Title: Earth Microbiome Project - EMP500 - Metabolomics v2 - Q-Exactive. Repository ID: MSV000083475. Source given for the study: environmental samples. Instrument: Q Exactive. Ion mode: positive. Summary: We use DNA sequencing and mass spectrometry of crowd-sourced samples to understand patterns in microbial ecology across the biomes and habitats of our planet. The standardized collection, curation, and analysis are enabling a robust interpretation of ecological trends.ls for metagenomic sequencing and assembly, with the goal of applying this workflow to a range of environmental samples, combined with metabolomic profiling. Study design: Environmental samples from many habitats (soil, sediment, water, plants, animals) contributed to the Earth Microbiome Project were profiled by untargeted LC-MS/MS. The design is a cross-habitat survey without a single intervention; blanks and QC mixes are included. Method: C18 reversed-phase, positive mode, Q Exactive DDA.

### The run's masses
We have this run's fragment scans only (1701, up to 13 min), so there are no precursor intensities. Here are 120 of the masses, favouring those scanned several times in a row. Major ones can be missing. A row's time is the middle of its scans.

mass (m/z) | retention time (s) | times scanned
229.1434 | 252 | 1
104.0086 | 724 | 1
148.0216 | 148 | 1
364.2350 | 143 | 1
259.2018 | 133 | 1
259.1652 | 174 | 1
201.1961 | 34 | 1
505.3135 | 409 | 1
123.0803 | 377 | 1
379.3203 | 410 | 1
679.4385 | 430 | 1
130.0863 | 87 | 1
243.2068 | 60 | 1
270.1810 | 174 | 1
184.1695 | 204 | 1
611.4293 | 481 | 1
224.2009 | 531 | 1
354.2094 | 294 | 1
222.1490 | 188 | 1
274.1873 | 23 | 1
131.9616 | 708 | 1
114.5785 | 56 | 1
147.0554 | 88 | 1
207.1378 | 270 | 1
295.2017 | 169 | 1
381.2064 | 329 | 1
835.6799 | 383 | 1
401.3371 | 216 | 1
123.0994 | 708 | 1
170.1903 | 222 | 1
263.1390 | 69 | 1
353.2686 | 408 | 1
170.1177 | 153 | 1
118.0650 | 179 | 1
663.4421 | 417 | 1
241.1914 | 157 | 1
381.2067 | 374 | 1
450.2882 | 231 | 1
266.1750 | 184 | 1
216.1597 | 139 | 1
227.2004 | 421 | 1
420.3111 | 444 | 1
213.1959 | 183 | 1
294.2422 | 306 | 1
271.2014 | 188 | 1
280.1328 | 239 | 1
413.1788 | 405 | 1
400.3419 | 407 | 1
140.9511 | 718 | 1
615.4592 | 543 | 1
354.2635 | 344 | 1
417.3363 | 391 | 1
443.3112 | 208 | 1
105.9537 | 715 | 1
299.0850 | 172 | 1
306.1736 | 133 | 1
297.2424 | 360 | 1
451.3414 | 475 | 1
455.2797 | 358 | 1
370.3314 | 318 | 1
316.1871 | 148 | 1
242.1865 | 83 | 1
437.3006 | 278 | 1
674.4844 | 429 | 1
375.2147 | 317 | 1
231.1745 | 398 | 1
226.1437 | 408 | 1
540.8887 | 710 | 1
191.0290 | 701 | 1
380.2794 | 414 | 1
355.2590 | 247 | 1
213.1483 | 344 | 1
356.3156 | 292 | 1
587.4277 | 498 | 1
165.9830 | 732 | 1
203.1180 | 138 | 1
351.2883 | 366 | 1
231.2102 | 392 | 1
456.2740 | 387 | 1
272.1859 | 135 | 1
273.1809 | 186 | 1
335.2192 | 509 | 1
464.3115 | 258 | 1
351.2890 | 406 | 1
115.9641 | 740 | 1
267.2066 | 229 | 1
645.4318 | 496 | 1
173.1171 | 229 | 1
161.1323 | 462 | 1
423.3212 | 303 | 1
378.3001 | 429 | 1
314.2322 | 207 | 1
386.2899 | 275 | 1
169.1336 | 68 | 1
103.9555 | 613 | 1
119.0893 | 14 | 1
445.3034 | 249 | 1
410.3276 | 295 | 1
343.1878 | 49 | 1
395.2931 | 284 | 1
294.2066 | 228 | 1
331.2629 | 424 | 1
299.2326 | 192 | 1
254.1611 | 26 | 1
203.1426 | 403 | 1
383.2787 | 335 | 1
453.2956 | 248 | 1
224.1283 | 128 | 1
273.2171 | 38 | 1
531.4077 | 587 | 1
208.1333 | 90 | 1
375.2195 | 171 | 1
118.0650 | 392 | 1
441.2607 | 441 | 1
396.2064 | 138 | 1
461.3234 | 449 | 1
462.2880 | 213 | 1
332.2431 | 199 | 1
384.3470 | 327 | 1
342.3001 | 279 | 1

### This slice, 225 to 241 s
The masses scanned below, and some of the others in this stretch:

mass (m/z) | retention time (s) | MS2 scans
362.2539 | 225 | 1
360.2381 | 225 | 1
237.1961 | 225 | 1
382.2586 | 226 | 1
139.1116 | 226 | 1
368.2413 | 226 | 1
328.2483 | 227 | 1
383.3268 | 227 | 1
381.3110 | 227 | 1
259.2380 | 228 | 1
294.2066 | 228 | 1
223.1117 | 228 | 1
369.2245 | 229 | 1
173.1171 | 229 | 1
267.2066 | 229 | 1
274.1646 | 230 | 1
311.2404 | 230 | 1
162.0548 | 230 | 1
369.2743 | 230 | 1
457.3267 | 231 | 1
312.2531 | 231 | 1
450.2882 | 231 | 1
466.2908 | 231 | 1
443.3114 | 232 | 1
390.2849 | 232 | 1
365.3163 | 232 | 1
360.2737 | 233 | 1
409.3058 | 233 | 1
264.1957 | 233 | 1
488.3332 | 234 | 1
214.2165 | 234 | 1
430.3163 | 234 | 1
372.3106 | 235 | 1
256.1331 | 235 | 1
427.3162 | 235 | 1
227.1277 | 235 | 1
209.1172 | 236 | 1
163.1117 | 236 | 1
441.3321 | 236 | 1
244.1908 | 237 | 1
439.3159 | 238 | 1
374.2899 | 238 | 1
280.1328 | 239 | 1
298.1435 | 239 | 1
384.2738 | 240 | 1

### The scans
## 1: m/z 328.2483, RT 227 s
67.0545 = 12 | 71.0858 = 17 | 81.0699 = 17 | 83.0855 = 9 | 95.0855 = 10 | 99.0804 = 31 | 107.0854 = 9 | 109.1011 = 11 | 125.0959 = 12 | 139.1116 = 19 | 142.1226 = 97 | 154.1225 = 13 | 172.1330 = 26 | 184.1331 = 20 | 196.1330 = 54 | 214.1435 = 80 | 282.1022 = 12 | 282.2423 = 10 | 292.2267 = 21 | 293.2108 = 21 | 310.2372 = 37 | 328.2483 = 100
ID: Ion formula C18H34NO4+; adduct and structure open.
Annotated peaks: 67.0545 = C5H7+ | 71.0858 = C5H11+ | 81.0699 = C6H9+ | 83.0855 = C6H11+ | 95.0855 = C7H11+ | 99.0804 = C6H11O+ | 107.0854 = C8H11+ | 109.1011 = C8H13+ | 125.0959 = C8H13O+ | 139.1116 = C9H15O+ | 142.1226 = C8H16NO+ | 154.1225 = C9H16NO+ | 172.1330 = C9H18NO2+ | 184.1331 = C10H18NO2+ | 196.1330 = C11H18NO2+ | 214.1435 = C11H20NO3+ | 282.2423 = C17H32NO2+ | 292.2267 = C18H30NO2+ | 293.2108 = C18H29O3+ | 310.2372 = C18H32NO3+ | 328.2483 = C18H34NO4+ precursor

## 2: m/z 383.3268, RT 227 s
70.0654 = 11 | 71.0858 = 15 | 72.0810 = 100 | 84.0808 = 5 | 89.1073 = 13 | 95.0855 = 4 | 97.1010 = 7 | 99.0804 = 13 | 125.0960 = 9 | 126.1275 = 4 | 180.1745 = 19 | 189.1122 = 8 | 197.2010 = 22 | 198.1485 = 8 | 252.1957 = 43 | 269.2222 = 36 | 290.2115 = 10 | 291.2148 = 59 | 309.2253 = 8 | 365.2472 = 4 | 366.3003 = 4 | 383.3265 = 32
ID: Likely formula C22H42N2O3 ([M+H]+, ion C22H43N2O3+).
Annotated peaks: 70.0654 = C4H8N+ | 71.0858 = C5H11+ | 72.0810 = C4H10N+ | 84.0808 = C5H10N+ | 89.1073 = C4H13N2+ | 95.0855 = C7H11+ | 97.1010 = C7H13+ | 99.0804 = C6H11O+ | 125.0960 = C8H13O+ | 180.1745 = C12H22N+ | 197.2010 = C12H25N2+ | 198.1485 = C11H20NO2+ | 252.1957 = C15H26NO2+ | 269.2222 = C15H29N2O2+ | 383.3265 = C22H43N2O3+ precursor

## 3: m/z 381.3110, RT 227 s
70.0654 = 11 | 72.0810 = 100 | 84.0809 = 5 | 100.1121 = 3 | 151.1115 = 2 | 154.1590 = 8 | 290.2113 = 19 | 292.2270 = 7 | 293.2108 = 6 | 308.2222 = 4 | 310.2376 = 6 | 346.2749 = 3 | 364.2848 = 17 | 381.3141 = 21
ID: Ion formula C22H41N2O3+; adduct and structure open.
Annotated peaks: 70.0654 = C4H8N+ | 72.0810 = C4H10N+ | 84.0809 = C5H10N+ | 154.1590 = C10H20N+ | 292.2270 = C18H30NO2+ | 293.2108 = C18H29O3+ | 310.2376 = C18H32NO3+ | 364.2848 = C22H38NO3+ | 381.3141 = C22H41N2O3+ precursor

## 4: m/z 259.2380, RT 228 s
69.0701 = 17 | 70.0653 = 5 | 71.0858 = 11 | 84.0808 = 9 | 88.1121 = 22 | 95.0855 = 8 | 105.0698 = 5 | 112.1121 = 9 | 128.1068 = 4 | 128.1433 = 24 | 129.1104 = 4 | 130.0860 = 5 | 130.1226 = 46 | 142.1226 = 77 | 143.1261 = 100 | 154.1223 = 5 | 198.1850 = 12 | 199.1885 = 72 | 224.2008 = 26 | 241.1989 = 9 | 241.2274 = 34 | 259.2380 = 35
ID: Ion formula probably C14H31N2O2+. This spectrum alone may not be enough to confirm it.
Annotated peaks: 69.0701 = C5H9+ | 70.0653 = C4H8N+ | 71.0858 = C5H11+ | 84.0808 = C5H10N+ | 88.1121 = C5H14N+ | 95.0855 = C7H11+ | 105.0698 = C8H9+ | 112.1121 = C7H14N+ | 128.1068 = C7H14NO+ | 128.1433 = C8H18N+ | 130.0860 = C6H12NO2+ | 130.1226 = C7H16NO+ | 142.1226 = C8H16NO+ | 198.1850 = C12H24NO+ | 224.2008 = C14H26NO+ | 241.2274 = C14H29N2O+ | 259.2380 = C14H31N2O2+ precursor

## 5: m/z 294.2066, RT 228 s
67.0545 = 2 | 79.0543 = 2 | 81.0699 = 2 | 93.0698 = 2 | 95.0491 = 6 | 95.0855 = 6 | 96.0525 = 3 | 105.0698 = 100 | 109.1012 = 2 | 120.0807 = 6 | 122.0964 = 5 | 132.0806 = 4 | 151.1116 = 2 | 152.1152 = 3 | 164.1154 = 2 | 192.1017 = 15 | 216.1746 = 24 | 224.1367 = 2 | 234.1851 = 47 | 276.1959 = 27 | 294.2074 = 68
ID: Ion formula C17H28NO3+; adduct and structure open.
Annotated peaks: 95.0491 = C6H7O+ | 95.0855 = C7H11+ | 105.0698 = C8H9+ | 120.0807 = C8H10N+ | 122.0964 = C8H12N+ | 132.0806 = C9H10N+ | 192.1017 = C11H14NO2+ | 216.1746 = C15H22N+ | 234.1851 = C15H24NO+ | 276.1959 = C17H26NO2+ | 294.2074 = C17H28NO3+ precursor

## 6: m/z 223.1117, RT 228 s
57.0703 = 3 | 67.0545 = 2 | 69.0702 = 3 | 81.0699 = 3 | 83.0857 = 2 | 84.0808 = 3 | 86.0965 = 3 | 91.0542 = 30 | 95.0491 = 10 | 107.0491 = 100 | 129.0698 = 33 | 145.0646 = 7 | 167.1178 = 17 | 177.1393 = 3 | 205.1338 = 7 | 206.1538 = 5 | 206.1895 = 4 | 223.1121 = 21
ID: Ion formula C16H15O+; adduct and structure open.
Annotated peaks: 91.0542 = C7H7+ | 95.0491 = C6H7O+ | 107.0491 = C7H7O+ | 129.0698 = C10H9+ | 145.0646 = C10H9O+ | 223.1121 = C16H15O+ precursor

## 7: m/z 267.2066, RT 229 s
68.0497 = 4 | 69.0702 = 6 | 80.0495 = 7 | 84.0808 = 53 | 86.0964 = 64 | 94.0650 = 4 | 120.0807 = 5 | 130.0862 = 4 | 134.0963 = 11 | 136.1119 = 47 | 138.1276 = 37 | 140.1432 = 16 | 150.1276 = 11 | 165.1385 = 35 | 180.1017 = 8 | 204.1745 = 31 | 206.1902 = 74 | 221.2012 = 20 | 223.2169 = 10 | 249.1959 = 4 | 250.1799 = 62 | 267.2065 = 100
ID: Likely formula C15H26N2O2 ([M+H]+, ion C15H27N2O2+).
Annotated peaks: 68.0497 = C4H6N+ | 69.0702 = C5H9+ | 80.0495 = C5H6N+ | 84.0808 = C5H10N+ | 86.0964 = C5H12N+ | 94.0650 = C6H8N+ | 120.0807 = C8H10N+ | 130.0862 = C6H12NO2+ | 134.0963 = C9H12N+ | 136.1119 = C9H14N+ | 138.1276 = C9H16N+ | 140.1432 = C9H18N+ | 150.1276 = C10H16N+ | 165.1385 = C10H17N2+ | 180.1017 = C10H14NO2+ | 204.1745 = C14H22N+ | 206.1902 = C14H24N+ | 221.2012 = C14H25N2+ | 223.2169 = C14H27N2+ | 249.1959 = C15H25N2O+ | 250.1799 = C15H24NO2+ | 267.2065 = C15H27N2O2+ precursor

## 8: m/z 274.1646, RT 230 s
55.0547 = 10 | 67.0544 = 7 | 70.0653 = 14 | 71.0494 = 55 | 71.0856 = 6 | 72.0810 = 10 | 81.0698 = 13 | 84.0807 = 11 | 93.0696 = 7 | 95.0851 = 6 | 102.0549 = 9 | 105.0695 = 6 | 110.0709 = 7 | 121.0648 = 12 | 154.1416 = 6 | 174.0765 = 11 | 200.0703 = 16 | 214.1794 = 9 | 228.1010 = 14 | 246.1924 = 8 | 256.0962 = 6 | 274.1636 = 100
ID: Ion formula probably C13H24NO5+.
Annotated peaks: 55.0547 = C4H7+ | 67.0544 = C5H7+ | 70.0653 = C4H8N+ | 71.0494 = C4H7O+ | 71.0856 = C5H11+ | 72.0810 = C4H10N+ | 81.0698 = C6H9+ | 84.0807 = C5H10N+ | 93.0696 = C7H9+ | 95.0851 = C7H11+ | 102.0549 = C4H8NO2+ | 105.0695 = C8H9+ | 121.0648 = C8H9O+ | 174.0765 = C7H12NO4+ | 274.1636 = C13H24NO5+ precursor

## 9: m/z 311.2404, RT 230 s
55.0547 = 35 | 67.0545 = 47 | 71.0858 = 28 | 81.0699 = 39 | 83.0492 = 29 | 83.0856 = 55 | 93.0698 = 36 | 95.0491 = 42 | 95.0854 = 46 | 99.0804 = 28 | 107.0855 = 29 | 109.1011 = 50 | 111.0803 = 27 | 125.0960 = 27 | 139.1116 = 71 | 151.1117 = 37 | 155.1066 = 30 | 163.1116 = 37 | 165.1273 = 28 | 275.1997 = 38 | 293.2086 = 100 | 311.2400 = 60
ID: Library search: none. No confident formula. By mass alone: 165.1273 C11H17O+, 151.1117 C10H15O+, 139.1116 C9H15O+, 125.0960 C8H13O+, 111.0803 C7H11O+, 109.1011 C8H13+, 107.0855 C8H11+, 99.0804 C6H11O+, 95.0854 C7H11+, 95.0491 C6H7O+, 93.0698 C7H9+, 83.0856 C6H11+, 83.0492 C5H7O+, 81.0699 C6H9+, 71.0858 C5H11+, 67.0545 C5H7+.

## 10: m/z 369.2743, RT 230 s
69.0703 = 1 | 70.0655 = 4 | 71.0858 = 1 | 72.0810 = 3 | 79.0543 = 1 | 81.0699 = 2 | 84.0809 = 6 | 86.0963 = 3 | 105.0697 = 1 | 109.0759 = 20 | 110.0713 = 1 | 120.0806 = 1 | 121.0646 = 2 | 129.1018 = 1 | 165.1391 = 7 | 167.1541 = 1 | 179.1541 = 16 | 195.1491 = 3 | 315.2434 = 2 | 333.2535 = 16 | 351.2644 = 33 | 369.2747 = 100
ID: Ion formula C20H37N2O4+; adduct and structure open.
Annotated peaks: 70.0655 = C4H8N+ | 72.0810 = C4H10N+ | 81.0699 = C6H9+ | 84.0809 = C5H10N+ | 86.0963 = C5H12N+ | 105.0697 = C8H9+ | 109.0759 = C6H9N2+ | 121.0646 = C8H9O+ | 165.1391 = C10H17N2+ | 167.1541 = C10H19N2+ | 179.1541 = C11H19N2+ | 195.1491 = C11H19N2O+ | 315.2434 = C20H31N2O+ | 333.2535 = C20H33N2O2+ | 351.2644 = C20H35N2O3+ | 369.2747 = C20H37N2O4+ precursor

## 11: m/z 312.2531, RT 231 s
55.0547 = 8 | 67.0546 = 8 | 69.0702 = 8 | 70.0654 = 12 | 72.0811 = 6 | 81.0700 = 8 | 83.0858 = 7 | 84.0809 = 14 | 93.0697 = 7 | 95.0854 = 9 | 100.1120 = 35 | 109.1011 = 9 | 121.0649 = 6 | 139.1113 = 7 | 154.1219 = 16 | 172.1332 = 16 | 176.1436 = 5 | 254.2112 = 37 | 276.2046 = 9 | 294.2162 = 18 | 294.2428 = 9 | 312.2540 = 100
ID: Ion formula C18H34NO3+; adduct and structure open.
Annotated peaks: 55.0547 = C4H7+ | 67.0546 = C5H7+ | 69.0702 = C5H9+ | 70.0654 = C4H8N+ | 72.0811 = C4H10N+ | 81.0700 = C6H9+ | 83.0858 = C6H11+ | 84.0809 = C5H10N+ | 93.0697 = C7H9+ | 95.0854 = C7H11+ | 100.1120 = C6H14N+ | 109.1011 = C8H13+ | 121.0649 = C8H9O+ | 139.1113 = C9H15O+ | 154.1219 = C9H16NO+ | 172.1332 = C9H18NO2+ | 254.2112 = C15H28NO2+ | 294.2428 = C18H32NO2+ | 312.2540 = C18H34NO3+ precursor

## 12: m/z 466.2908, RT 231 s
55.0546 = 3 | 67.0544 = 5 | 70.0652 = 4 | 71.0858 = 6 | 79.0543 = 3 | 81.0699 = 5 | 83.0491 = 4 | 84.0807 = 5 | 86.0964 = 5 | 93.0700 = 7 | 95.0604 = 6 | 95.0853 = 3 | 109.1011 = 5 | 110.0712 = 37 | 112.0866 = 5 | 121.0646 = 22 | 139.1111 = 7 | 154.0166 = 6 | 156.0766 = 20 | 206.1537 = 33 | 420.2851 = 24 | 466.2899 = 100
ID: Ion formula probably C24H40N3O6+.
Annotated peaks: 55.0546 = C4H7+ | 67.0544 = C5H7+ | 70.0652 = C4H8N+ | 71.0858 = C5H11+ | 79.0543 = C6H7+ | 81.0699 = C6H9+ | 83.0491 = C5H7O+ | 84.0807 = C5H10N+ | 86.0964 = C5H12N+ | 93.0700 = C7H9+ | 95.0604 = C5H7N2+ | 95.0853 = C7H11+ | 109.1011 = C8H13+ | 110.0712 = C5H8N3+ | 112.0866 = C5H10N3+ | 121.0646 = C8H9O+ | 139.1111 = C9H15O+ | 156.0766 = C6H10N3O2+ | 206.1537 = C13H20NO+ | 420.2851 = C23H38N3O4+ | 466.2899 = C24H40N3O6+ precursor

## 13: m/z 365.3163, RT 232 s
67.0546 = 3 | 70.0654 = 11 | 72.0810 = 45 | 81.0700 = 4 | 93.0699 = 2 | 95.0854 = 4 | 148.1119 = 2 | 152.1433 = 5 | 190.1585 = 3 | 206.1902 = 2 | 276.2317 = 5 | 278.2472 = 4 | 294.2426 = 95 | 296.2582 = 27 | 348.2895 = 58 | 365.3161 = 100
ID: Ion formula C22H41N2O2+; adduct and structure open.
Annotated peaks: 70.0654 = C4H8N+ | 72.0810 = C4H10N+ | 152.1433 = C10H18N+ | 276.2317 = C18H30NO+ | 278.2472 = C18H32NO+ | 294.2426 = C18H32NO2+ | 296.2582 = C18H34NO2+ | 348.2895 = C22H38NO2+ | 365.3161 = C22H41N2O2+ precursor

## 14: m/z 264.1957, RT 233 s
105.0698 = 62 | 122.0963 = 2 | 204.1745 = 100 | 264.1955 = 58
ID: Ion formula C16H26NO2+; adduct and structure open.
Annotated peaks: 105.0698 = C8H9+ | 204.1745 = C14H22N+ | 264.1955 = C16H26NO2+ precursor

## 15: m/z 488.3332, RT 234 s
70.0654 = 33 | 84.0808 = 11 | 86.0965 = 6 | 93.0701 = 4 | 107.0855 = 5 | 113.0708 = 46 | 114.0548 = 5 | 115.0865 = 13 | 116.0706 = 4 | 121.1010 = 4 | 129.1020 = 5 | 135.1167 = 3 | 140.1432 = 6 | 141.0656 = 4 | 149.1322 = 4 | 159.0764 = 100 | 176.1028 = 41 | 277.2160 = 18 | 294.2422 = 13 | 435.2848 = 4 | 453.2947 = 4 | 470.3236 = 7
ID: Ion formula probably C24H46N3O7+.
Annotated peaks: 70.0654 = C4H8N+ | 84.0808 = C5H10N+ | 86.0965 = C5H12N+ | 107.0855 = C8H11+ | 113.0708 = C5H9N2O+ | 114.0548 = C5H8NO2+ | 115.0865 = C5H11N2O+ | 116.0706 = C5H10NO2+ | 129.1020 = C6H13N2O+ | 140.1432 = C9H18N+ | 159.0764 = C6H11N2O3+ | 176.1028 = C6H14N3O3+ | 277.2160 = C18H29O2+ | 294.2422 = C18H32NO2+ | 435.2848 = C24H39N2O5+ | 470.3236 = C24H44N3O6+

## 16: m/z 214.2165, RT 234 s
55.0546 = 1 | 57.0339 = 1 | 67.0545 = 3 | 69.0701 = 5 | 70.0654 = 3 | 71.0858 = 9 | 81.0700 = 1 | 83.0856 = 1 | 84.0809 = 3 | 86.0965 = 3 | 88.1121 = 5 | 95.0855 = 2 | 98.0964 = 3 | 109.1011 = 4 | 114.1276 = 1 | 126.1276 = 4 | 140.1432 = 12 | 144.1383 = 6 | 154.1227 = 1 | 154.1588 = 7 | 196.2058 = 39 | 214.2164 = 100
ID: Likely formula C13H27NO ([M+H]+, ion C13H28NO+).
Annotated peaks: 67.0545 = C5H7+ | 69.0701 = C5H9+ | 70.0654 = C4H8N+ | 71.0858 = C5H11+ | 84.0809 = C5H10N+ | 86.0965 = C5H12N+ | 88.1121 = C5H14N+ | 98.0964 = C6H12N+ | 109.1011 = C8H13+ | 126.1276 = C8H16N+ | 140.1432 = C9H18N+ | 144.1383 = C8H18NO+ | 154.1588 = C10H20N+ | 196.2058 = C13H26N+ | 214.2164 = C13H28NO+ precursor

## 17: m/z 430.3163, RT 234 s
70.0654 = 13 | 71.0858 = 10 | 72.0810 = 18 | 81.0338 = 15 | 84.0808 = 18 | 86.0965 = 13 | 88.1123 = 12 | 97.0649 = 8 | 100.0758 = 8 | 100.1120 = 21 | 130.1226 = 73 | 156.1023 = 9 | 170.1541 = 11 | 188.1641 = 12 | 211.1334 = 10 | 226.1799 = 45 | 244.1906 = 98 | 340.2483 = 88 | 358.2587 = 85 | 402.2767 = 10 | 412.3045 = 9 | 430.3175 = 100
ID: Ion formula probably C23H44NO6+.
Annotated peaks: 70.0654 = C4H8N+ | 71.0858 = C5H11+ | 72.0810 = C4H10N+ | 81.0338 = C5H5O+ | 84.0808 = C5H10N+ | 86.0965 = C5H12N+ | 88.1123 = C5H14N+ | 97.0649 = C6H9O+ | 100.0758 = C5H10NO+ | 100.1120 = C6H14N+ | 130.1226 = C7H16NO+ | 156.1023 = C8H14NO2+ | 170.1541 = C10H20NO+ | 188.1641 = C10H22NO2+ | 211.1334 = C12H19O3+ | 226.1799 = C13H24NO2+ | 244.1906 = C13H26NO3+ | 340.2483 = C19H34NO4+ | 358.2587 = C19H36NO5+ | 412.3045 = C23H42NO5+ | 430.3175 = C23H44NO6+ precursor

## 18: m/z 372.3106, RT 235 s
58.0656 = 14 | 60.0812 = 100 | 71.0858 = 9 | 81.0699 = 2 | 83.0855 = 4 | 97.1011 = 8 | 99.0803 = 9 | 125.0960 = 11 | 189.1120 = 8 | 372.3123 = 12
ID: Ion formula C21H42NO4+; adduct and structure open.
Annotated peaks: 58.0656 = C3H8N+ | 60.0812 = C3H10N+ | 71.0858 = C5H11+ | 97.1011 = C7H13+ | 99.0803 = C6H11O+ | 125.0960 = C8H13O+ | 189.1120 = C9H17O4+ | 372.3123 = C21H42NO4+ precursor

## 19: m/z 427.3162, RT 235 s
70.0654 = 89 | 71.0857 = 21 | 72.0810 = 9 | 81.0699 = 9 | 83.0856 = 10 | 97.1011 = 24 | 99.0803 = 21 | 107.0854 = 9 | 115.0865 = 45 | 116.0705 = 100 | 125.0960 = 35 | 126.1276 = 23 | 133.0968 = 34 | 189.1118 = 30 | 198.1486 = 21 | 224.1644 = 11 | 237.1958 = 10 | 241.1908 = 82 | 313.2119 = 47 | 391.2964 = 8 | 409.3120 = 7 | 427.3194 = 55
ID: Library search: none. Candidate ion formulas, none certain: C23H43N2O5+, score 0.82. If C23H43N2O5+: assigned product ions: 391.2964 C23H39N2O3+, 313.2119 C16H29N2O4+, 241.1908 C13H25N2O2+, 237.1958 C14H25N2O+, 224.1644 C13H22NO2+, 198.1486 C11H20NO2+, 189.1118 C9H17O4+, 133.0968 C5H13N2O2+, 126.1276 C8H16N+, 125.0960 C8H13O+, 116.0705 C5H10NO2+, 115.0865 C5H11N2O+, 107.0854 C8H11+, 99.0803 C6H11O+, 97.1011 C7H13+, 83.0856 C6H11+, 81.0699 C6H9+, 72.0810 C4H10N+, 71.0857 C5H11+, 70.0654 C4H8N+.

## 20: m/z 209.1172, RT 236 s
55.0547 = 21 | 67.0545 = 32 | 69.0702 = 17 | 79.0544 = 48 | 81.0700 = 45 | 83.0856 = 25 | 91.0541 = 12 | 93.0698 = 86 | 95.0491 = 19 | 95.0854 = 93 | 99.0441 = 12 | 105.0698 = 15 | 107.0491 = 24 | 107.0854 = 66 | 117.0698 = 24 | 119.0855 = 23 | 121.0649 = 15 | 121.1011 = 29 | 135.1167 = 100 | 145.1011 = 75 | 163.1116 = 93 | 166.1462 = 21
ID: Ion formula C12H17O3+; adduct and structure open.
Annotated peaks: 55.0547 = C4H7+ | 67.0545 = C5H7+ | 69.0702 = C5H9+ | 79.0544 = C6H7+ | 81.0700 = C6H9+ | 83.0856 = C6H11+ | 91.0541 = C7H7+ | 93.0698 = C7H9+ | 95.0491 = C6H7O+ | 95.0854 = C7H11+ | 99.0441 = C5H7O2+ | 105.0698 = C8H9+ | 107.0491 = C7H7O+ | 107.0854 = C8H11+ | 117.0698 = C9H9+ | 119.0855 = C9H11+ | 121.0649 = C8H9O+ | 135.1167 = C10H15+ | 145.1011 = C11H13+ | 163.1116 = C11H15O+

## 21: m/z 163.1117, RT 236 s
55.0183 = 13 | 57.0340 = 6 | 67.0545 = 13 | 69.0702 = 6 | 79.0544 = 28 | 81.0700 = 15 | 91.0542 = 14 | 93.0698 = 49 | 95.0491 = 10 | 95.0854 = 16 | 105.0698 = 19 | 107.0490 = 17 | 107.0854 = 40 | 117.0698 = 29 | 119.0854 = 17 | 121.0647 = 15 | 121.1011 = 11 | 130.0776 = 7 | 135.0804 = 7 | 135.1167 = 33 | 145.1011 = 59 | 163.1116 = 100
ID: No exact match. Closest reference: Dihydrojasmonic Acid, CCCCCC1C(=O)CCC1CC(=O)O ([M+H-2H2O]+ 177.1274), shifted by -14.0157 (-CH2). That gives C11H15O+. The link is tentative.
Annotated peaks: 55.0183 = C3H3O+ | 57.0340 = C3H5O+ | 67.0545 = C5H7+ | 69.0702 = C5H9+ | 79.0544 = C6H7+ | 81.0700 = C6H9+ | 91.0542 = C7H7+ | 93.0698 = C7H9+ | 95.0491 = C6H7O+ | 95.0854 = C7H11+ | 105.0698 = C8H9+ | 107.0490 = C7H7O+ | 107.0854 = C8H11+ | 117.0698 = C9H9+ | 119.0854 = C9H11+ | 121.0647 = C8H9O+ | 130.0776 = C10H10+• | 135.0804 = C9H11O+ | 135.1167 = C10H15+ | 145.1011 = C11H13+ | 163.1116 = C11H15O+ precursor

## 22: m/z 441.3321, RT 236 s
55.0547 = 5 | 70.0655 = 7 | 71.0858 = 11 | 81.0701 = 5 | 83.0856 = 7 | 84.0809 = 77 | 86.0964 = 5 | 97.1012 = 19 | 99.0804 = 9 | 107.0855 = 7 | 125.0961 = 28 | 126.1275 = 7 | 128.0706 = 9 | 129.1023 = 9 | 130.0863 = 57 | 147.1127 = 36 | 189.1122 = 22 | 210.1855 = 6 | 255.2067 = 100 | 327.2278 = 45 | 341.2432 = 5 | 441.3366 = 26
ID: Likely formula C24H44N2O5 ([M+H]+, ion C24H45N2O5+). Class: Carboxylic acids and derivatives.
Annotated peaks: 55.0547 = C4H7+ | 70.0655 = C4H8N+ | 71.0858 = C5H11+ | 81.0701 = C6H9+ | 83.0856 = C6H11+ | 84.0809 = C5H10N+ | 86.0964 = C5H12N+ | 97.1012 = C7H13+ | 99.0804 = C6H11O+ | 107.0855 = C8H11+ | 125.0961 = C8H13O+ | 126.1275 = C8H16N+ | 128.0706 = C6H10NO2+ | 129.1023 = C6H13N2O+ | 130.0863 = C6H12NO2+ | 147.1127 = C6H15N2O2+ | 189.1122 = C9H17O4+ | 210.1855 = C13H24NO+ | 255.2067 = C14H27N2O2+ | 327.2278 = C17H31N2O4+ | 341.2432 = C18H33N2O4+ | 441.3366 = C24H45N2O5+ precursor

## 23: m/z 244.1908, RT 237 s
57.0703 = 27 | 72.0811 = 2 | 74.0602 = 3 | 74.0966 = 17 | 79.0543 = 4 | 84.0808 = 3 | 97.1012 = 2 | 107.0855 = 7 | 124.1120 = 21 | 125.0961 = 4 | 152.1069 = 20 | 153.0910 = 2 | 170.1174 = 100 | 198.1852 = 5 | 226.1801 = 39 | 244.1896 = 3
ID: Ion formula C13H26NO3+; adduct and structure open. Class: Fatty Acyls.
Annotated peaks: 57.0703 = C4H9+ | 74.0966 = C4H12N+ | 107.0855 = C8H11+ | 124.1120 = C8H14N+ | 170.1174 = C9H16NO2+ | 198.1852 = C12H24NO+ | 226.1801 = C13H24NO2+ | 244.1896 = C13H26NO3+ precursor

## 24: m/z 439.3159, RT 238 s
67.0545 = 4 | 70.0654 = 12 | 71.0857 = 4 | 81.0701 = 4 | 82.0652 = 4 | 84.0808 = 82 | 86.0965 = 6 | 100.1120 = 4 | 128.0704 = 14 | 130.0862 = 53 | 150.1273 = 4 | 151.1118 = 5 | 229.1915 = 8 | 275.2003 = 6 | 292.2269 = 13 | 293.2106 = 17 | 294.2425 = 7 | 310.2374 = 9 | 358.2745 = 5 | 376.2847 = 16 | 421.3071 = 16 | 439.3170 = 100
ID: Ion formula C24H43N2O5+; adduct and structure open.
Annotated peaks: 67.0545 = C5H7+ | 70.0654 = C4H8N+ | 71.0857 = C5H11+ | 81.0701 = C6H9+ | 82.0652 = C5H8N+ | 84.0808 = C5H10N+ | 86.0965 = C5H12N+ | 100.1120 = C6H14N+ | 128.0704 = C6H10NO2+ | 130.0862 = C6H12NO2+ | 150.1273 = C10H16N+ | 151.1118 = C10H15O+ | 229.1915 = C12H25N2O2+ | 275.2003 = C18H27O2+ | 292.2269 = C18H30NO2+ | 293.2106 = C18H29O3+ | 294.2425 = C18H32NO2+ | 310.2374 = C18H32NO3+ | 358.2745 = C23H36NO2+ | 376.2847 = C23H38NO3+ | 421.3071 = C24H41N2O4+ | 439.3170 = C24H43N2O5+ precursor

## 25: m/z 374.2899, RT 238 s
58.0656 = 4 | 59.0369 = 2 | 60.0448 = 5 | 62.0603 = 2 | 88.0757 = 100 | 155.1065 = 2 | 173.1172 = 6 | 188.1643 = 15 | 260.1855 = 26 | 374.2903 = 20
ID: Ion formula probably C20H40NO5+.
Annotated peaks: 60.0448 = C2H6NO+ | 88.0757 = C4H10NO+ | 173.1172 = C9H17O3+ | 188.1643 = C10H22NO2+ | 260.1855 = C13H26NO4+ | 374.2903 = C20H40NO5+ precursor

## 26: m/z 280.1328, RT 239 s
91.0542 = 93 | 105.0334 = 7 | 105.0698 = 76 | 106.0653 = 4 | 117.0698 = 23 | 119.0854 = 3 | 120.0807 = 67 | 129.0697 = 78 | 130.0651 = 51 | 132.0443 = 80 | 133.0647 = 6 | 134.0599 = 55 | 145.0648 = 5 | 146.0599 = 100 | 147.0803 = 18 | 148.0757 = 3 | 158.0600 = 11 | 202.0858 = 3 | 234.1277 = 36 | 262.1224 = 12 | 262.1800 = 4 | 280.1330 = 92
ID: Ion formula C18H18NO2+; adduct and structure open.
Annotated peaks: 91.0542 = C7H7+ | 105.0334 = C7H5O+ | 105.0698 = C8H9+ | 106.0653 = C7H8N+ | 117.0698 = C9H9+ | 120.0807 = C8H10N+ | 129.0697 = C10H9+ | 130.0651 = C9H8N+ | 132.0443 = C8H6NO+ | 133.0647 = C9H9O+ | 134.0599 = C8H8NO+ | 145.0648 = C10H9O+ | 146.0599 = C9H8NO+ | 147.0803 = C10H11O+ | 158.0600 = C10H8NO+ | 234.1277 = C17H16N+ | 262.1224 = C18H16NO+ | 280.1330 = C18H18NO2+ precursor

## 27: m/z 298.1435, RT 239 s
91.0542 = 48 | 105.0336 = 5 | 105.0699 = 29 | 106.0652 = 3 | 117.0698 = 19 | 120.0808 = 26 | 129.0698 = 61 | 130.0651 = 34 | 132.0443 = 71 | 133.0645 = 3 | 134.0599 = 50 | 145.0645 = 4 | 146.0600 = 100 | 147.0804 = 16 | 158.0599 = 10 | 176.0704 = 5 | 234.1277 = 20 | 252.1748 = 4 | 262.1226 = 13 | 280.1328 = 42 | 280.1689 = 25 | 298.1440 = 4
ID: Likely formula C18H19NO3 ([M+H]+, ion C18H20NO3+). Class: Indoles and derivatives.
Annotated peaks: 91.0542 = C7H7+ | 105.0336 = C7H5O+ | 105.0699 = C8H9+ | 117.0698 = C9H9+ | 120.0808 = C8H10N+ | 129.0698 = C10H9+ | 130.0651 = C9H8N+ | 132.0443 = C8H6NO+ | 134.0599 = C8H8NO+ | 146.0600 = C9H8NO+ | 147.0804 = C10H11O+ | 158.0599 = C10H8NO+ | 176.0704 = C10H10NO2+ | 234.1277 = C17H16N+ | 262.1226 = C18H16NO+ | 280.1328 = C18H18NO2+ | 298.1440 = C18H20NO3+ precursor

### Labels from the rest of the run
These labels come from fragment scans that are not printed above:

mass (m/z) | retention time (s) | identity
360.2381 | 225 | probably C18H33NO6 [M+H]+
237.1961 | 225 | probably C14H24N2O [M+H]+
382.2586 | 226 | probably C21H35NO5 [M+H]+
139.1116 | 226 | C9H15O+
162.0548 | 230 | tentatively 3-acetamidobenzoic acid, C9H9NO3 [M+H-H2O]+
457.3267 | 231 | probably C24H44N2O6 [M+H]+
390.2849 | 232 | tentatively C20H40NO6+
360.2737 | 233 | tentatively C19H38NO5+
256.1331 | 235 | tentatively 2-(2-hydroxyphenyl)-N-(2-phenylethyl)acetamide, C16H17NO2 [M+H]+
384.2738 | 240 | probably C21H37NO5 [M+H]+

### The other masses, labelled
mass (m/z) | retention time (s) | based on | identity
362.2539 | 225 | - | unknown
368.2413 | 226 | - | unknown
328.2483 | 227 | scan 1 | C18H34NO4+
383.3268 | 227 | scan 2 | probably C22H42N2O3 [M+H]+
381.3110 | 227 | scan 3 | C22H41N2O3+
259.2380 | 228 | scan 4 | tentatively C14H31N2O2+
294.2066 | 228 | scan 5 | C17H28NO3+
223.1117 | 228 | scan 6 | C16H15O+
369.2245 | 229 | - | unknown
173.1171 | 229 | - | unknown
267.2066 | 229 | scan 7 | probably C15H26N2O2 [M+H]+
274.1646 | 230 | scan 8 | tentatively C13H24NO5+
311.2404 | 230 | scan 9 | unknown
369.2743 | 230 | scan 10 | C20H37N2O4+
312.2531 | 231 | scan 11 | C18H34NO3+
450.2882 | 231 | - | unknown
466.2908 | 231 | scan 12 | tentatively C24H40N3O6+
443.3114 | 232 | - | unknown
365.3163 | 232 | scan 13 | C22H41N2O2+
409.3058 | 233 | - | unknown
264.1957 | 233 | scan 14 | C16H26NO2+
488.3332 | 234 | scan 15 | tentatively C24H46N3O7+
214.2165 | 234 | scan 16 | probably C13H27NO [M+H]+
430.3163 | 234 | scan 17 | tentatively C23H44NO6+
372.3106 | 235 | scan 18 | C21H42NO4+
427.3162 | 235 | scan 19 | unknown
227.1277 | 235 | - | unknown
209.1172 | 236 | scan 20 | C12H17O3+
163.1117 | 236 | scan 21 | C11H15O+
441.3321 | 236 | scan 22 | probably C24H44N2O5 [M+H]+
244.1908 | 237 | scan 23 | C13H26NO3+
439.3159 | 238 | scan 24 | C24H43N2O5+
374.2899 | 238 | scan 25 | tentatively C20H40NO5+
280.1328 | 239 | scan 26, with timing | probably [M+H-H2O]+ of the molecule that gives 298.1435 (C18H19NO3)
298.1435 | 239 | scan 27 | probably C18H19NO3 [M+H]+

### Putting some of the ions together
- At 239 s, 2 masses probably come from one molecule, C18H19NO3: 298.1435 [M+H]+ and 280.1328 [M+H-H2O]+.